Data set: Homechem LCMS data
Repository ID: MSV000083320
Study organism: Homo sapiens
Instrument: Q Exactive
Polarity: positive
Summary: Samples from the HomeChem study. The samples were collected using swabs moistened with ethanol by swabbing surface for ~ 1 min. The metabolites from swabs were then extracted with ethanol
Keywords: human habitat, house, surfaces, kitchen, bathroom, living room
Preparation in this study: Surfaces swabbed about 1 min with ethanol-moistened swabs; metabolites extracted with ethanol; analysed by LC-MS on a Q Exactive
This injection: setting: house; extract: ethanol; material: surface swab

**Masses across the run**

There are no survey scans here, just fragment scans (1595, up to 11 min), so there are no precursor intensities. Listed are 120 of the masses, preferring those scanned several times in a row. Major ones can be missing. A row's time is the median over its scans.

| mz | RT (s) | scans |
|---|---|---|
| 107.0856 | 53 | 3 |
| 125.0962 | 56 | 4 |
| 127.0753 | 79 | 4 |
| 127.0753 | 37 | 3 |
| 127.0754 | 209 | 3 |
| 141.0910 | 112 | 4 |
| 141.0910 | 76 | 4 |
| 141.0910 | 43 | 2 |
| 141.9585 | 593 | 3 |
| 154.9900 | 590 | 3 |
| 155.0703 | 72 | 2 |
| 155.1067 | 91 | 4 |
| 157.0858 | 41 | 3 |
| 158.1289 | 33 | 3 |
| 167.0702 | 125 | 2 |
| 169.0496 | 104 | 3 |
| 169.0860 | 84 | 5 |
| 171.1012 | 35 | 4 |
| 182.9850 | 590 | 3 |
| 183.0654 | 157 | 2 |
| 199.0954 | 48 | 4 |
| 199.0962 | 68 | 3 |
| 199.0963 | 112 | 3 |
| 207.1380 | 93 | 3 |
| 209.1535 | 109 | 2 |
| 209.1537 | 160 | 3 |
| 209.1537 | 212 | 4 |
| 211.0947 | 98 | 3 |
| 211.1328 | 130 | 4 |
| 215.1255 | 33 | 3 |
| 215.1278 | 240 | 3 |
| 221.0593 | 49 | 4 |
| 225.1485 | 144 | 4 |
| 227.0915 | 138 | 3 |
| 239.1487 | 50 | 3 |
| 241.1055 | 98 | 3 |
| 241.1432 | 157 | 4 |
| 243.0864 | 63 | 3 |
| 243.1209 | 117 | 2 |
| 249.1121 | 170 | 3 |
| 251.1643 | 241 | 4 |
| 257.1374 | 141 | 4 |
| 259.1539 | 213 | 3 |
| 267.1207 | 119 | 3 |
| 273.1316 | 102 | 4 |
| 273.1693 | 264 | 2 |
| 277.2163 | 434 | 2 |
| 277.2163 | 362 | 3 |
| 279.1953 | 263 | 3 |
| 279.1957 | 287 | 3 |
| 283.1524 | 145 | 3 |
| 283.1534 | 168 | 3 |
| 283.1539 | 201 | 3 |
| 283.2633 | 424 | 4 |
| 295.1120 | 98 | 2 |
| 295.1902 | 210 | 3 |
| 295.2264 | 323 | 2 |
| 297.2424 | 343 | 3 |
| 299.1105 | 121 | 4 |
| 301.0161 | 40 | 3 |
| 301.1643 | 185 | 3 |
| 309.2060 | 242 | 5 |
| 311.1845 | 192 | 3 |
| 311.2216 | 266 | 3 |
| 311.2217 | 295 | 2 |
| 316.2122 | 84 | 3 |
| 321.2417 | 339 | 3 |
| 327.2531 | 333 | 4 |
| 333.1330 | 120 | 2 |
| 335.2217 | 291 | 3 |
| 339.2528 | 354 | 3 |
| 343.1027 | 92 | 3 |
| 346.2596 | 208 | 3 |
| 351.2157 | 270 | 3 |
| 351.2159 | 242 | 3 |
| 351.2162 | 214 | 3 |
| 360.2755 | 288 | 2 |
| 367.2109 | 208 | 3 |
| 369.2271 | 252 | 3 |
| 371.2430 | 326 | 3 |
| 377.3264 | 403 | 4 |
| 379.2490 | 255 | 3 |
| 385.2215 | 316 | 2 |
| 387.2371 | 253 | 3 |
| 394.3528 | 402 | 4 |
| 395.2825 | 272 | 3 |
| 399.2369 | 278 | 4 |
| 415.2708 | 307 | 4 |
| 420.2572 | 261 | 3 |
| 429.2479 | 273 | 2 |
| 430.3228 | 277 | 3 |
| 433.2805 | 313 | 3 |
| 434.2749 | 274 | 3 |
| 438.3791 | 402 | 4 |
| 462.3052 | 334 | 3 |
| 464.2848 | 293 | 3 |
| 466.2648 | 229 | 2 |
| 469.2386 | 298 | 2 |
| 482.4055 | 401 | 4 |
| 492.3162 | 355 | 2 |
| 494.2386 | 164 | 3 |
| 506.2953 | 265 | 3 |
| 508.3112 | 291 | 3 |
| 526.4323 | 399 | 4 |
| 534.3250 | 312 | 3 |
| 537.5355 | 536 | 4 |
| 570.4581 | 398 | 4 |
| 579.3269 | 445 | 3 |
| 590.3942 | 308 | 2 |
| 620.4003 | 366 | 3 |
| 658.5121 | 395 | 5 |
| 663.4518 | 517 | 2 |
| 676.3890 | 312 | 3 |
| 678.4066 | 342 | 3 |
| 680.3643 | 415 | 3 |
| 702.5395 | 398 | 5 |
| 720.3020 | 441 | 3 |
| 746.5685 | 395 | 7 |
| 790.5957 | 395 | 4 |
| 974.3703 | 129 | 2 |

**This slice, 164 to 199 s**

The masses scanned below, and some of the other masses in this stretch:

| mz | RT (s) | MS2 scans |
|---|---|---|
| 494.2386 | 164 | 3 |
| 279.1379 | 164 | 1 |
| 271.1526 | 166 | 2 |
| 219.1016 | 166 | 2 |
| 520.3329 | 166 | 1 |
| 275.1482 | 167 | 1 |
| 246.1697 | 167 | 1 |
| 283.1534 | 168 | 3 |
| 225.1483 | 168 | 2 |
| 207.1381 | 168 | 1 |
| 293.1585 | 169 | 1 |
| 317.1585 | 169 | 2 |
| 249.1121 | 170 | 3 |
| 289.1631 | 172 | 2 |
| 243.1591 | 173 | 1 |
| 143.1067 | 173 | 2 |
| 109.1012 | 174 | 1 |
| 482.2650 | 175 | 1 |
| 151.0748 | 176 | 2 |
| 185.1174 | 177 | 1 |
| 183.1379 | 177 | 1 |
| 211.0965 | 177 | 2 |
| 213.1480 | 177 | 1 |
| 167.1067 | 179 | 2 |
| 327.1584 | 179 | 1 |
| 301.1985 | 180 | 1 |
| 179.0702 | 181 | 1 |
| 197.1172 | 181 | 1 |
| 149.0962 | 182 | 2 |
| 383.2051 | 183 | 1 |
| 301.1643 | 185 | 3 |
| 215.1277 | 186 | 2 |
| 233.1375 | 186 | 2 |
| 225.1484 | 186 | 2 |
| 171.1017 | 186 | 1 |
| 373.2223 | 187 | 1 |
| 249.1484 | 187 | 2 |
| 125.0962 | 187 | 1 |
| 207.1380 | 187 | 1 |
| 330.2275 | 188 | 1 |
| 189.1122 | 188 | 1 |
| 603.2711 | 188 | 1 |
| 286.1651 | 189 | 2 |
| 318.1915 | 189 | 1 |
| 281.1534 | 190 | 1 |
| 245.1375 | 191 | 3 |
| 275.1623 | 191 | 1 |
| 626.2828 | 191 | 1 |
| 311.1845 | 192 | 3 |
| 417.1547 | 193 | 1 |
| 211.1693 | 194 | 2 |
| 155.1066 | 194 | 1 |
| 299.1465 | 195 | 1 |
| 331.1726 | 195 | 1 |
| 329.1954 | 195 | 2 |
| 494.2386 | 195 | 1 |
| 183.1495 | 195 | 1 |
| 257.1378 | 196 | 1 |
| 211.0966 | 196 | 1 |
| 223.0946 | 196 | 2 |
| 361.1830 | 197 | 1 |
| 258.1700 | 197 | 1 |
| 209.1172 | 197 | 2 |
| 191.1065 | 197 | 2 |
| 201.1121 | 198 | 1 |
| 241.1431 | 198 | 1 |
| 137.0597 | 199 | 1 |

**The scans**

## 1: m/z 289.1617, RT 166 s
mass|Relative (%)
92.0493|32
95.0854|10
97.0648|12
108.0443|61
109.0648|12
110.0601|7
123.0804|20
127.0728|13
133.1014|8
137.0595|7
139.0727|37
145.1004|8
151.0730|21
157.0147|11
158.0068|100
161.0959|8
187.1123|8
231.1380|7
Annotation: By mass alone: 133.1014 C10H13+, 110.0601 C6H8NO+, 109.0648 C7H9O+, 108.0443 C6H6NO+, 97.0648 C6H9O+, 95.0854 C7H11+, 92.0493 C6H6N+. Formula: undetermined. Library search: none.

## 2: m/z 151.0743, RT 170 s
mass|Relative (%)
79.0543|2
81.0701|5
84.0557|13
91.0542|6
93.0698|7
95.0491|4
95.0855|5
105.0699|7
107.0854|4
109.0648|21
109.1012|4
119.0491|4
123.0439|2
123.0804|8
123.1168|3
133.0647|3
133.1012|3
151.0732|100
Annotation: Losses from the precursor: CH4O to 119.0491, C2H2O to 109.0648, CH2O2 to 105.0699, C2H4O2 to 91.0542. By mass alone: 123.0439 C7H7O2+, 109.0648 C7H9O+, 107.0854 C8H11+, 105.0699 C8H9+, 95.0855 C7H11+, 95.0491 C6H7O+, 93.0698 C7H9+, 91.0542 C7H7+, 84.0557 C3H6N3+, 81.0701 C6H9+, 79.0543 C6H7+. Formula: undetermined. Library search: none.

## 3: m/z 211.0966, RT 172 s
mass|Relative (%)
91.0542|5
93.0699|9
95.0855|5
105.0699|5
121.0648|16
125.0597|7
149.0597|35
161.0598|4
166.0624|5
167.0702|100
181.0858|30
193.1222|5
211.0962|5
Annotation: Ion formula C11H15O4+; adduct and structure open. This scan alone may not settle the call. Confidence 0.98.
Assigned peaks: 91.0542: C7H7+; 93.0699: C7H9+; 95.0855: C7H11+; 105.0699: C8H9+; 121.0648: C8H9O+ loss of C3H6O3; 125.0597: C7H9O2+ loss of C4H6O2; 149.0597: C9H9O2+ loss of C2H6O2; 161.0598: C10H9O2+; 167.0702: C9H11O3+ loss of C2H4O; 181.0858: C10H13O3+ loss of CH2O; 211.0962: C11H15O4+ (precursor)

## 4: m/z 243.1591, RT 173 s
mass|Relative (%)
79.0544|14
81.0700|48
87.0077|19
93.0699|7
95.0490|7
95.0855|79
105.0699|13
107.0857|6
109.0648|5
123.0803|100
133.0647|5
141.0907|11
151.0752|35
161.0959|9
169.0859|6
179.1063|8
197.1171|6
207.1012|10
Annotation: Ion C13H23O4+, likely [M+H]+ of C13H22O4; structure open. Confidence 0.86.
Assigned peaks: 79.0544: C6H7+; 81.0700: C6H9+; 87.0077: C3H3O3+; 93.0699: C7H9+; 95.0490: C6H7O+; 95.0855: C7H11+; 105.0699: C8H9+; 107.0857: C8H11+; 109.0648: C7H9O+; 133.0647: C9H9O+; 141.0907: C8H13O2+; 161.0959: C11H13O+; 169.0859: C9H13O3+ loss of C4H10O; 179.1063: C11H15O2+; 197.1171: C11H17O3+ loss of C2H6O

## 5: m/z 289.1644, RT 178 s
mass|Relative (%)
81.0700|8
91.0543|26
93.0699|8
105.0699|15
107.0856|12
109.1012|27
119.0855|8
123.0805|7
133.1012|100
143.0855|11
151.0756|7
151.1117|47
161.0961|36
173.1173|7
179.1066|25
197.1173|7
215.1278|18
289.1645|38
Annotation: A weak lead: MG 11:2;O2, C14H24O6, [M+H]+. Confidence 0.57.
Assigned peaks: 81.0700: C6H9+; 91.0543: C7H7+; 93.0699: C7H9+; 105.0699: C8H9+; 107.0856: C8H11+; 109.1012: C8H13+; 119.0855: C9H11+; 133.1012: C10H13+; 143.0855: C11H11+; 151.0756: C9H11O2+; 151.1117: C10H15O+; 161.0961: C11H13O+; 173.1173: C9H17O3+; 179.1066: C11H15O2+; 197.1173: C11H17O3+ loss of C3H8O3; 215.1278: C11H19O4+ loss of C3H6O2; 289.1645: C14H25O6+ (precursor)

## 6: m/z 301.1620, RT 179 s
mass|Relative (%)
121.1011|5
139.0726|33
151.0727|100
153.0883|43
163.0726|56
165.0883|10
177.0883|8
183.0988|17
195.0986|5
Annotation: Formula: undetermined. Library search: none.

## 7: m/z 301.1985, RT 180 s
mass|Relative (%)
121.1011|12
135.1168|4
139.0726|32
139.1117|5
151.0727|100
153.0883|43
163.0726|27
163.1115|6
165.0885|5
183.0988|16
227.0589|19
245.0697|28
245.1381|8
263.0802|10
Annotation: Formula: undetermined. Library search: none.

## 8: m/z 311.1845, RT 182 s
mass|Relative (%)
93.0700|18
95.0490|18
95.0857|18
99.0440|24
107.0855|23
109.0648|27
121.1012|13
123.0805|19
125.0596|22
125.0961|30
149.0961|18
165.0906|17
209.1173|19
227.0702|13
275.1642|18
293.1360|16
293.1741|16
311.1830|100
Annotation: Losses from the precursor: H2O to 293.1741, 2 H2O to 275.1642. Tentative formulas, best first: C17H27O5+ 0.88. If C17H27O5+: assigned ions: 293.1741 C17H25O4+, 275.1642 C17H23O3+, 209.1173 C12H17O3+, 165.0906 C10H13O2+, 149.0961 C10H13O+, 125.0596 C7H9O2+, 109.0648 C7H9O+, 107.0855 C8H11+, 99.0440 C5H7O2+, 95.0857 C7H11+, 95.0490 C6H7O+, 93.0700 C7H9+. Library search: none. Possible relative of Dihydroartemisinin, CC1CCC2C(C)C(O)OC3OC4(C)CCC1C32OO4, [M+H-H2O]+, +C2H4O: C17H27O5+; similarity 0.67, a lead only.

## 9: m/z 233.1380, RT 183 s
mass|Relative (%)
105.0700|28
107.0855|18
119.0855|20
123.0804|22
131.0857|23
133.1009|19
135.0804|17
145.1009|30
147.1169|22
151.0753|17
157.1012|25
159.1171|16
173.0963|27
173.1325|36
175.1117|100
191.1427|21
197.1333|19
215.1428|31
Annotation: Ion formula C11H21O5+; adduct and structure open. Another ion of the same compound would help confirm this.

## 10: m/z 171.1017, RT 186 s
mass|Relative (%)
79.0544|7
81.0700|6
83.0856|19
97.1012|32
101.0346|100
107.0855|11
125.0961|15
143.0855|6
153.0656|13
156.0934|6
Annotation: Ion formula C9H15O3+; adduct and structure open.

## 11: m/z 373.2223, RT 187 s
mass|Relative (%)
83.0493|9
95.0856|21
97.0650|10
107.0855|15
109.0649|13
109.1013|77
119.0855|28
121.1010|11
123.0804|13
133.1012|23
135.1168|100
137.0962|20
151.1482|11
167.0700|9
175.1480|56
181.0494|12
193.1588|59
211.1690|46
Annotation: Ion C19H33O7+, likely [M+H]+ of C19H32O7; structure open. Confidence 0.96.
Chance of each structure for C19H32O7 [M+H]+: CC1=CC(=O)CC(C)(C)C1CCC(C)OC1OC(CO)C(O)C(O)C1O, p=12%; other, p=88%
Assigned peaks: 83.0493: C5H7O+; 95.0856: C7H11+; 97.0650: C6H9O+; 107.0855: C8H11+; 109.0649: C7H9O+; 109.1013: C8H13+; 119.0855: C9H11+; 133.1012: C10H13+; 135.1168: C10H15+; 137.0962: C9H13O+; 151.1482: C11H19+; 167.0700: C9H11O3+; 175.1480: C13H19+; 181.0494: C9H9O4+; 193.1588: C13H21O+; 211.1690: C13H23O2+

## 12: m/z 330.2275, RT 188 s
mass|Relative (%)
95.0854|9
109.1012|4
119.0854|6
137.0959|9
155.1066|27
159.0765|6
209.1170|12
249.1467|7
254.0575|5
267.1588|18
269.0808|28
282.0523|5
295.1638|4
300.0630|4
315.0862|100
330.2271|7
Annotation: Ion formula C17H32NO5+; adduct and structure open. This scan alone may not settle the call. Much of the strong signal is not assigned to this ion.

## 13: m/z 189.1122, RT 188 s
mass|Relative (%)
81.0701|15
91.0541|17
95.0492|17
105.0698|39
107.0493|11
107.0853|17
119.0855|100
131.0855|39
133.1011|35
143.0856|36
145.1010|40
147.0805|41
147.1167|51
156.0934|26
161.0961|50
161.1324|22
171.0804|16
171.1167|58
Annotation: Ion C9H17O4+, likely [M+H]+ of C9H16O4; structure open.

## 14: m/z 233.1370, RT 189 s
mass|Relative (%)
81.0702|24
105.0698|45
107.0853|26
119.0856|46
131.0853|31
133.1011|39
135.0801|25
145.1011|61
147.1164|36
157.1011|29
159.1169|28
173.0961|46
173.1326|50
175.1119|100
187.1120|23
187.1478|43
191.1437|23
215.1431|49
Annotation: By mass alone: 173.1326 C13H17+, 159.1169 C12H15+, 157.1011 C12H13+, 147.1164 C11H15+, 145.1011 C11H13+, 133.1011 C10H13+, 131.0853 C10H11+, 119.0856 C9H11+, 107.0853 C8H11+, 105.0698 C8H9+, 81.0702 C6H9+. Formula: undetermined. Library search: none.

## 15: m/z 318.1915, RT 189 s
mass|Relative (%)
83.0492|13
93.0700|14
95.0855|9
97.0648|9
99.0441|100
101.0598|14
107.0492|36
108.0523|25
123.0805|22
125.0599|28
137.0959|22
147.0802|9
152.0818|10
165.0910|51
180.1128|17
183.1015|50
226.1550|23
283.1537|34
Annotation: Ion C15H28NO6+, likely [M+NH4]+ of C15H24O6; structure open. Confidence 0.88.
Assigned peaks: 83.0492: C5H7O+; 93.0700: C7H9+; 95.0855: C7H11+; 97.0648: C6H9O+; 99.0441: C5H7O2+; 101.0598: C5H9O2+; 107.0492: C7H7O+; 125.0599: C7H9O2+; 137.0959: C9H13O+; 147.0802: C10H11O+; 165.0910: C10H13O2+; 183.1015: C10H15O3+; 283.1537: C15H23O5+ loss of H2O + NH3

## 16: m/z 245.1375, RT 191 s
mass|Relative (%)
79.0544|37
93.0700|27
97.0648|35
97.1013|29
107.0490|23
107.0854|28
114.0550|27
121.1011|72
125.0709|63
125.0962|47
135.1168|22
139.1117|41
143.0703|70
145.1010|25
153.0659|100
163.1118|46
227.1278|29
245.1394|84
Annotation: Best ion formula, uncertain: C12H21O5+. Confidence 0.51.
Assigned peaks: 79.0544: C6H7+; 93.0700: C7H9+; 97.0648: C6H9O+; 97.1013: C7H13+; 107.0490: C7H7O+; 107.0854: C8H11+; 135.1168: C10H15+; 139.1117: C9H15O+; 143.0703: C7H11O3+; 145.1010: C11H13+; 163.1118: C11H15O+; 227.1278: C12H19O4+ loss of H2O; 245.1394: C12H21O5+ (precursor)

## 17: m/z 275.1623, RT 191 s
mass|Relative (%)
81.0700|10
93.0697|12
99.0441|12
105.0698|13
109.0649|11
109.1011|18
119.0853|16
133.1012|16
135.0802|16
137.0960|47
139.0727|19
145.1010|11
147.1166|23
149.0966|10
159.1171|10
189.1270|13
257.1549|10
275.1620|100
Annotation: By mass alone: 149.0966 C10H13O+, 147.1166 C11H15+, 145.1010 C11H13+, 137.0960 C9H13O+, 133.1012 C10H13+, 119.0853 C9H11+, 109.1011 C8H13+, 109.0649 C7H9O+, 105.0698 C8H9+, 99.0441 C5H7O2+, 93.0697 C7H9+, 81.0700 C6H9+. Tentative formulas, best first: C15H24NaO3+ 0.09. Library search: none.

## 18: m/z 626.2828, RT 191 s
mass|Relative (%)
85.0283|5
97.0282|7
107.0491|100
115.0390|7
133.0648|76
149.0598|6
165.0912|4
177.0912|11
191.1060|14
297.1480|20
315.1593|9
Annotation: Ion C30H44NO13+, likely [M+NH4]+ of C30H40O13; structure open. Confidence 0.99. Class: Diarylheptanoids.
Chance of each structure for C30H40O13 [M+NH4]+: O=C(CCc1ccc(O)cc1)CC(CCc1ccc(O)cc1)OC1OC(CO)C(O)C(O)C1OC1OCC(O)(CO)C1O, p=5%; O=C(CCc1ccc(O)cc1)CC(CCc1ccc(O)cc1)OC1OC(COC2OC(CO)C(O)C2O)C(O)C(O)C1O, p=4%; O=C(CCc1ccc(O)cc1)CC(CCc1ccc(O)cc1)OC1OC(COC2OCC(O)(CO)C2O)C(O)C(O)C1O, p=4%; O=C(CCc1ccc(O)cc1)CC(CCc1ccc(O)cc1)OC1OCC(O)C(OC2OC(CO)C(O)C(O)C2O)C1O, p=3%; other, p=84%
Assigned peaks: 85.0283: C4H5O2+; 97.0282: C5H5O2+; 107.0491: C7H7O+; 115.0390: C5H7O3+; 133.0648: C9H9O+; 149.0598: C9H9O2+; 165.0912: C10H13O2+; 177.0912: C11H13O2+; 191.1060: C12H15O2+; 297.1480: C19H21O3+; 315.1593: C19H23O4+

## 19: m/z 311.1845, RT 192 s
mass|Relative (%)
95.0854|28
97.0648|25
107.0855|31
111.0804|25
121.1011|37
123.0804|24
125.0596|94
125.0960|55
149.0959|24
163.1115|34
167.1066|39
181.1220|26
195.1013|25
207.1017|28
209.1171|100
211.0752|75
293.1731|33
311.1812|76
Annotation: Reads as calcium adduct ion (CaC11H31N2O5+). Confidence 0.59.

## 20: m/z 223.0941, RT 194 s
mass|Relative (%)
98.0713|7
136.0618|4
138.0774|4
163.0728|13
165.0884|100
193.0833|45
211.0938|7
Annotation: Ion C10H16NaO4+, likely [M+Na]+ of C10H16O4; structure open. This scan alone may not settle the call. Confidence 0.77.
Assigned peaks: 163.0728: C8H12NaO2+ loss of C2H4O2; 165.0884: C8H14NaO2+ loss of C2H2O2; 193.0833: C9H14NaO3+ loss of CH2O

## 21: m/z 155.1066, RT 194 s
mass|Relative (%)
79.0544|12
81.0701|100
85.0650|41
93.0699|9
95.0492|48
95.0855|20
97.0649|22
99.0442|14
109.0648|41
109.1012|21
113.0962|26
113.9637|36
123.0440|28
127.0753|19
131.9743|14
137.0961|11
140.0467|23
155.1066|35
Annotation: Ion C9H15O2+, likely [M+H]+ of C9H14O2; structure open. Confidence 0.80.
Assigned peaks: 79.0544: C6H7+ loss of C3H8O2; 81.0701: C6H9+ loss of C3H6O2; 85.0650: C5H9O+ loss of C4H6O; 93.0699: C7H9+ loss of C2H6O2; 95.0492: C6H7O+ loss of C3H8O; 95.0855: C7H11+ loss of C2H4O2; 97.0649: C6H9O+ loss of C3H6O; 99.0442: C5H7O2+ loss of C4H8; 109.0648: C7H9O+ loss of C2H6O; 109.1012: C8H13+ loss of CH2O2; 113.0962: C7H13O+ loss of C2H2O; 127.0753: C7H11O2+ loss of C2H4; 137.0961: C9H13O+ loss of H2O; 155.1066: C9H15O2+ (precursor)

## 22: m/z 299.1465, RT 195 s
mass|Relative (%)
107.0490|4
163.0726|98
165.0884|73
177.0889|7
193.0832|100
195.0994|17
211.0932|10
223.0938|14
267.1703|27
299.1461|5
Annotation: Best ion formula, uncertain: C13H24NaO6+. This spectrum alone may not be enough to confirm it. Confidence 0.58.
Assigned peaks: 107.0490: C7H7O+; 163.0726: C8H12NaO2+; 165.0884: C8H14NaO2+; 177.0889: C9H14NaO2+; 193.0832: C9H14NaO3+; 195.0994: C9H16NaO3+; 211.0932: C9H16NaO4+ loss of C4H8O2; 223.0938: C10H16NaO4+ loss of C3H8O2; 299.1461: C13H24NaO6+ (precursor)

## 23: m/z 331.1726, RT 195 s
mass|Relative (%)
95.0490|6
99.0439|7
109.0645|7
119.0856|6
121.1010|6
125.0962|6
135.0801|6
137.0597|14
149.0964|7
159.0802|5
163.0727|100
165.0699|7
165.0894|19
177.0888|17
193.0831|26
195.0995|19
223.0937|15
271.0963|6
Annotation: By mass alone: 149.0964 C10H13O+, 119.0856 C9H11+, 109.0645 C7H9O+, 99.0439 C5H7O2+, 95.0490 C6H7O+. Tentative formulas, best first: C14H28NaO7+ 0.11. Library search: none.

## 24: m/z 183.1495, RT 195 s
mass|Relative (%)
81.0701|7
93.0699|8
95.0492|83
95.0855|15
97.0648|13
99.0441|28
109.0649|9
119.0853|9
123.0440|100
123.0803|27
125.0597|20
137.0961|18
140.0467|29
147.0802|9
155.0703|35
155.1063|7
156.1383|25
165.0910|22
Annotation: Ion C10H19N2O+, likely [M+H]+ of C10H18N2O; structure open. Much of the strong signal is not assigned to this ion.

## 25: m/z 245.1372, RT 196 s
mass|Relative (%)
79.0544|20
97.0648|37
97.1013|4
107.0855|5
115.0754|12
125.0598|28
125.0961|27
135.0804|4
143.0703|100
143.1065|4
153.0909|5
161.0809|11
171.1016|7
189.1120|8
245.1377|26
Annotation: Best ion formula, uncertain: C12H21O5+. Another ion of the same compound would help confirm this. Confidence 0.59.
Assigned peaks: 79.0544: C6H7+; 97.0648: C6H9O+; 97.1013: C7H13+; 107.0855: C8H11+; 115.0754: C6H11O2+; 125.0598: C7H9O2+; 143.0703: C7H11O3+; 143.1065: C8H15O2+; 153.0909: C9H13O2+ loss of C3H8O3; 161.0809: C7H13O4+ loss of C5H8O; 171.1016: C9H15O3+ loss of C3H6O2; 189.1120: C9H17O4+ loss of C3H4O; 245.1377: C12H21O5+ (precursor)

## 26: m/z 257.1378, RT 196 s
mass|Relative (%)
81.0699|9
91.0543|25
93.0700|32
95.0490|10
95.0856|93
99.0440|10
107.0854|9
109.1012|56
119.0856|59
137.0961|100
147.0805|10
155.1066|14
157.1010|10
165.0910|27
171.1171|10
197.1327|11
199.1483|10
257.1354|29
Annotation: Best ion formula, uncertain: C13H21O5+. This scan alone may not settle the call. Confidence 0.83.
Assigned peaks: 81.0699: C6H9+; 91.0543: C7H7+; 93.0700: C7H9+; 95.0490: C6H7O+; 95.0856: C7H11+; 99.0440: C5H7O2+; 107.0854: C8H11+; 109.1012: C8H13+; 119.0856: C9H11+; 137.0961: C9H13O+; 147.0805: C10H11O+; 155.1066: C9H15O2+; 157.1010: C12H13+; 165.0910: C10H13O2+ loss of C3H8O3; 257.1354: C13H21O5+ (precursor)

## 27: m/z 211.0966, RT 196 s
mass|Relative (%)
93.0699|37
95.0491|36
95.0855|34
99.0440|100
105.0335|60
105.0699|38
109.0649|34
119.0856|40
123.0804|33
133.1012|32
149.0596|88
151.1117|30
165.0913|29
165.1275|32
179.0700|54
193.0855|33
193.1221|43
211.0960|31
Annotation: Tentatively 2-(2-Hydroxyethoxy)ethyl benzoate, O=C(OCCOCCO)c1ccccc1 (C11H14O4, [M+H]+). Confidence 0.53.
Chance of each structure for C11H14O4 [M+H]+: 2-(2-Hydroxyethoxy)ethyl benzoate, O=C(OCCOCCO)c1ccccc1, p=53%; other, p=47%
Assigned peaks: 93.0699: C7H9+; 95.0491: C6H7O+; 95.0855: C7H11+; 99.0440: C5H7O2+; 105.0335: C7H5O+; 105.0699: C8H9+; 109.0649: C7H9O+; 119.0856: C9H11+ loss of C2H4O4; 133.1012: C10H13+ loss of CH2O4; 149.0596: C9H9O2+ loss of C2H6O2; 165.0913: C10H13O2+ loss of CH2O2; 179.0700: C10H11O3+ loss of CH4O; 193.0855: C11H13O3+ loss of H2O; 211.0960: C11H15O4+ (precursor)

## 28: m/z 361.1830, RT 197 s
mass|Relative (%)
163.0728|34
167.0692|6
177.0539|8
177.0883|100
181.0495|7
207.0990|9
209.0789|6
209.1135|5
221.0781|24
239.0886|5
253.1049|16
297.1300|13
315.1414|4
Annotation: Best ion formula, uncertain: C13H25N6O6+. Confidence 0.58.
Chance of each structure for C13H24N6O6 [M+H]+: COCN(COC)c1nc(N(C=O)CO)nc(N(COC)COC)n1, p=29%; COCN(O)c1nc(N(COC)COC)nc(N(COC)C(C)=O)n1, p=10%; other, p=61%
Assigned peaks: 163.0728: C6H7N6+; 177.0883: C7H9N6+; 181.0495: C9H9O4+; 209.1135: C7H17N2O5+; 253.1049: C11H15N3O4+•; 297.1300: C11H17N6O4+; 315.1414: C11H19N6O5+ loss of C2H6O

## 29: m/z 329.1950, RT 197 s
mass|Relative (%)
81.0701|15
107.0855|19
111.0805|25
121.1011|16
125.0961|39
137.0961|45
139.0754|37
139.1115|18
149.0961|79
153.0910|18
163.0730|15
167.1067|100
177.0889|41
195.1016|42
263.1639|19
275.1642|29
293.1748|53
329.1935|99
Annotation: Losses from the precursor: 2 H2O to 293.1748, 3 H2O to 275.1642. Tentative formulas, best first: C17H29O6+ 0.88. If C17H29O6+: fragment formulas: 293.1748 C17H25O4+, 275.1642 C17H23O3+, 263.1639 C16H23O3+, 195.1016 C11H15O3+, 167.1067 C10H15O2+, 153.0910 C9H13O2+, 149.0961 C10H13O+, 139.1115 C9H15O+, 139.0754 C8H11O2+, 137.0961 C9H13O+, 111.0805 C7H11O+, 107.0855 C8H11+, 81.0701 C6H9+. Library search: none.

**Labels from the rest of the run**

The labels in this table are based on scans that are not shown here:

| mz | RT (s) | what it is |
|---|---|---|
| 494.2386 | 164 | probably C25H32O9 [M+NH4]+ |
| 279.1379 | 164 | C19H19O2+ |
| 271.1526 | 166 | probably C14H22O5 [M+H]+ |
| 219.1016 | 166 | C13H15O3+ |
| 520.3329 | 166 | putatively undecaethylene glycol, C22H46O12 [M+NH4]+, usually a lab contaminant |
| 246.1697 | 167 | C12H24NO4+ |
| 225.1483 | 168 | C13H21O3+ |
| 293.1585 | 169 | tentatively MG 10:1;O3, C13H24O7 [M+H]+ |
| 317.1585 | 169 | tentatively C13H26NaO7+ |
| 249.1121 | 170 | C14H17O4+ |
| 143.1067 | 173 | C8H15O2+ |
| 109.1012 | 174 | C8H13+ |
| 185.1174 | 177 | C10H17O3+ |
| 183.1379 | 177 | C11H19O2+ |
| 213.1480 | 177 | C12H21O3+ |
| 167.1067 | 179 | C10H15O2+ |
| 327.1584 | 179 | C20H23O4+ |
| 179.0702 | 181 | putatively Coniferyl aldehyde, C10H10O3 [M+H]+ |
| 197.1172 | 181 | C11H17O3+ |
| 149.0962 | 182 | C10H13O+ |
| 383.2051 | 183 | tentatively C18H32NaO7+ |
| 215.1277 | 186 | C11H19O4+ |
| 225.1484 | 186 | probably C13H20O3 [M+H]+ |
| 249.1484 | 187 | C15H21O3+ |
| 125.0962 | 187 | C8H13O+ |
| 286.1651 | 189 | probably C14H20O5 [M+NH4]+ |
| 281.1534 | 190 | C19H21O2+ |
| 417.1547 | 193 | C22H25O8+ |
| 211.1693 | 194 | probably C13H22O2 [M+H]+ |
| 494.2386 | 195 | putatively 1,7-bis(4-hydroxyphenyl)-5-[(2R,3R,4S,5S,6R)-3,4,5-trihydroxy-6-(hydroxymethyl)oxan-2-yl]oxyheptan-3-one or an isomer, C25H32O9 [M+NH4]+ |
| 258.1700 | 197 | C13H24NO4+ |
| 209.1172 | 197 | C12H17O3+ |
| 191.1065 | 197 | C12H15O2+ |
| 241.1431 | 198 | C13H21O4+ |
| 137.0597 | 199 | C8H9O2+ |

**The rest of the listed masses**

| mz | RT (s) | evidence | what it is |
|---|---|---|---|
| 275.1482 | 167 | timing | probably [M+H-H2O]+ of the molecule that gives 293.1585 (tentatively MG 10:1;O3) |
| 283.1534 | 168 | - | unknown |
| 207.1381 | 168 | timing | probably [M+H-2H2O]+ of the molecule that gives 243.1591 (C13H22O4) |
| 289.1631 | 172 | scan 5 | tentatively MG 11:2;O2, C14H24O6 [M+H]+ |
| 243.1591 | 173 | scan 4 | probably C13H22O4 [M+H]+ |
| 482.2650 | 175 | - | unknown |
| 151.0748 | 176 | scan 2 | unknown |
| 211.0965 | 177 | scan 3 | probably C11H15O4+ |
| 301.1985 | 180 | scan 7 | unknown |
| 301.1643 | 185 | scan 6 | unknown |
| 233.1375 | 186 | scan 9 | probably C11H21O5+ |
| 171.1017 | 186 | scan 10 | probably C9H15O3+ |
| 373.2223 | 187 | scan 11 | probably C19H32O7 [M+H]+ |
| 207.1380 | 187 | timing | probably [M+H-H2O]+ of the molecule that gives 225.1484 (C13H20O3) |
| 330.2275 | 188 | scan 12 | probably C17H32NO5+ (the spectrum may be mixed) |
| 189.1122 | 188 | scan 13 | probably C9H16O4 [M+H]+ |
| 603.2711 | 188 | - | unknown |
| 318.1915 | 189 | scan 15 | probably C15H24O6 [M+NH4]+ |
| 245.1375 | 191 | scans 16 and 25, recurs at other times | tentatively C12H21O5+ (perhaps background, or a peak's tail) |
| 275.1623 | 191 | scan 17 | unknown |
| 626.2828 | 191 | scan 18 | probably C30H40O13 [M+NH4]+ |
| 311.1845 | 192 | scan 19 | probably a calcium adduct ion |
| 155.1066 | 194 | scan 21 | probably C9H14O2 [M+H]+ |
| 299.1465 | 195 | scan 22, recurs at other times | tentatively C13H24NaO6+ (perhaps background, or a peak's tail) |
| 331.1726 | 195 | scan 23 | unknown |
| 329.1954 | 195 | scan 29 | unknown |
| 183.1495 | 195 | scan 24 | probably C10H18N2O [M+H]+ (the spectrum may be mixed) |
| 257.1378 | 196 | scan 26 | tentatively C13H21O5+ |
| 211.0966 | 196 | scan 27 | tentatively 2-(2-Hydroxyethoxy)ethyl benzoate, C11H14O4 [M+H]+, usually a lab contaminant |
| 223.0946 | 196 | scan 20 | probably C10H16O4 [M+Na]+ |
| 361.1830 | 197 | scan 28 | tentatively C13H25N6O6+ |
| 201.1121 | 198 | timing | probably [M+H]+ of the molecule that gives 223.0946 (C10H16O4) |

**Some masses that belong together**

- At 169 s, 2 masses probably come from one molecule, tentatively MG 10:1;O3 (C13H24O7): 293.1585 [M+H]+ and 275.1482 [M+H-H2O]+.
- At 173 s, 2 masses probably come from one molecule, C13H22O4: 243.1591 [M+H]+ and 207.1381 [M+H-2H2O]+.
- At 186 s, 2 masses probably come from one molecule, C13H20O3: 225.1484 [M+H]+ and 207.1380 [M+H-H2O]+.
- At 196 s, 2 masses probably come from one molecule, C10H16O4: 223.0946 [M+Na]+ and 201.1121 [M+H]+.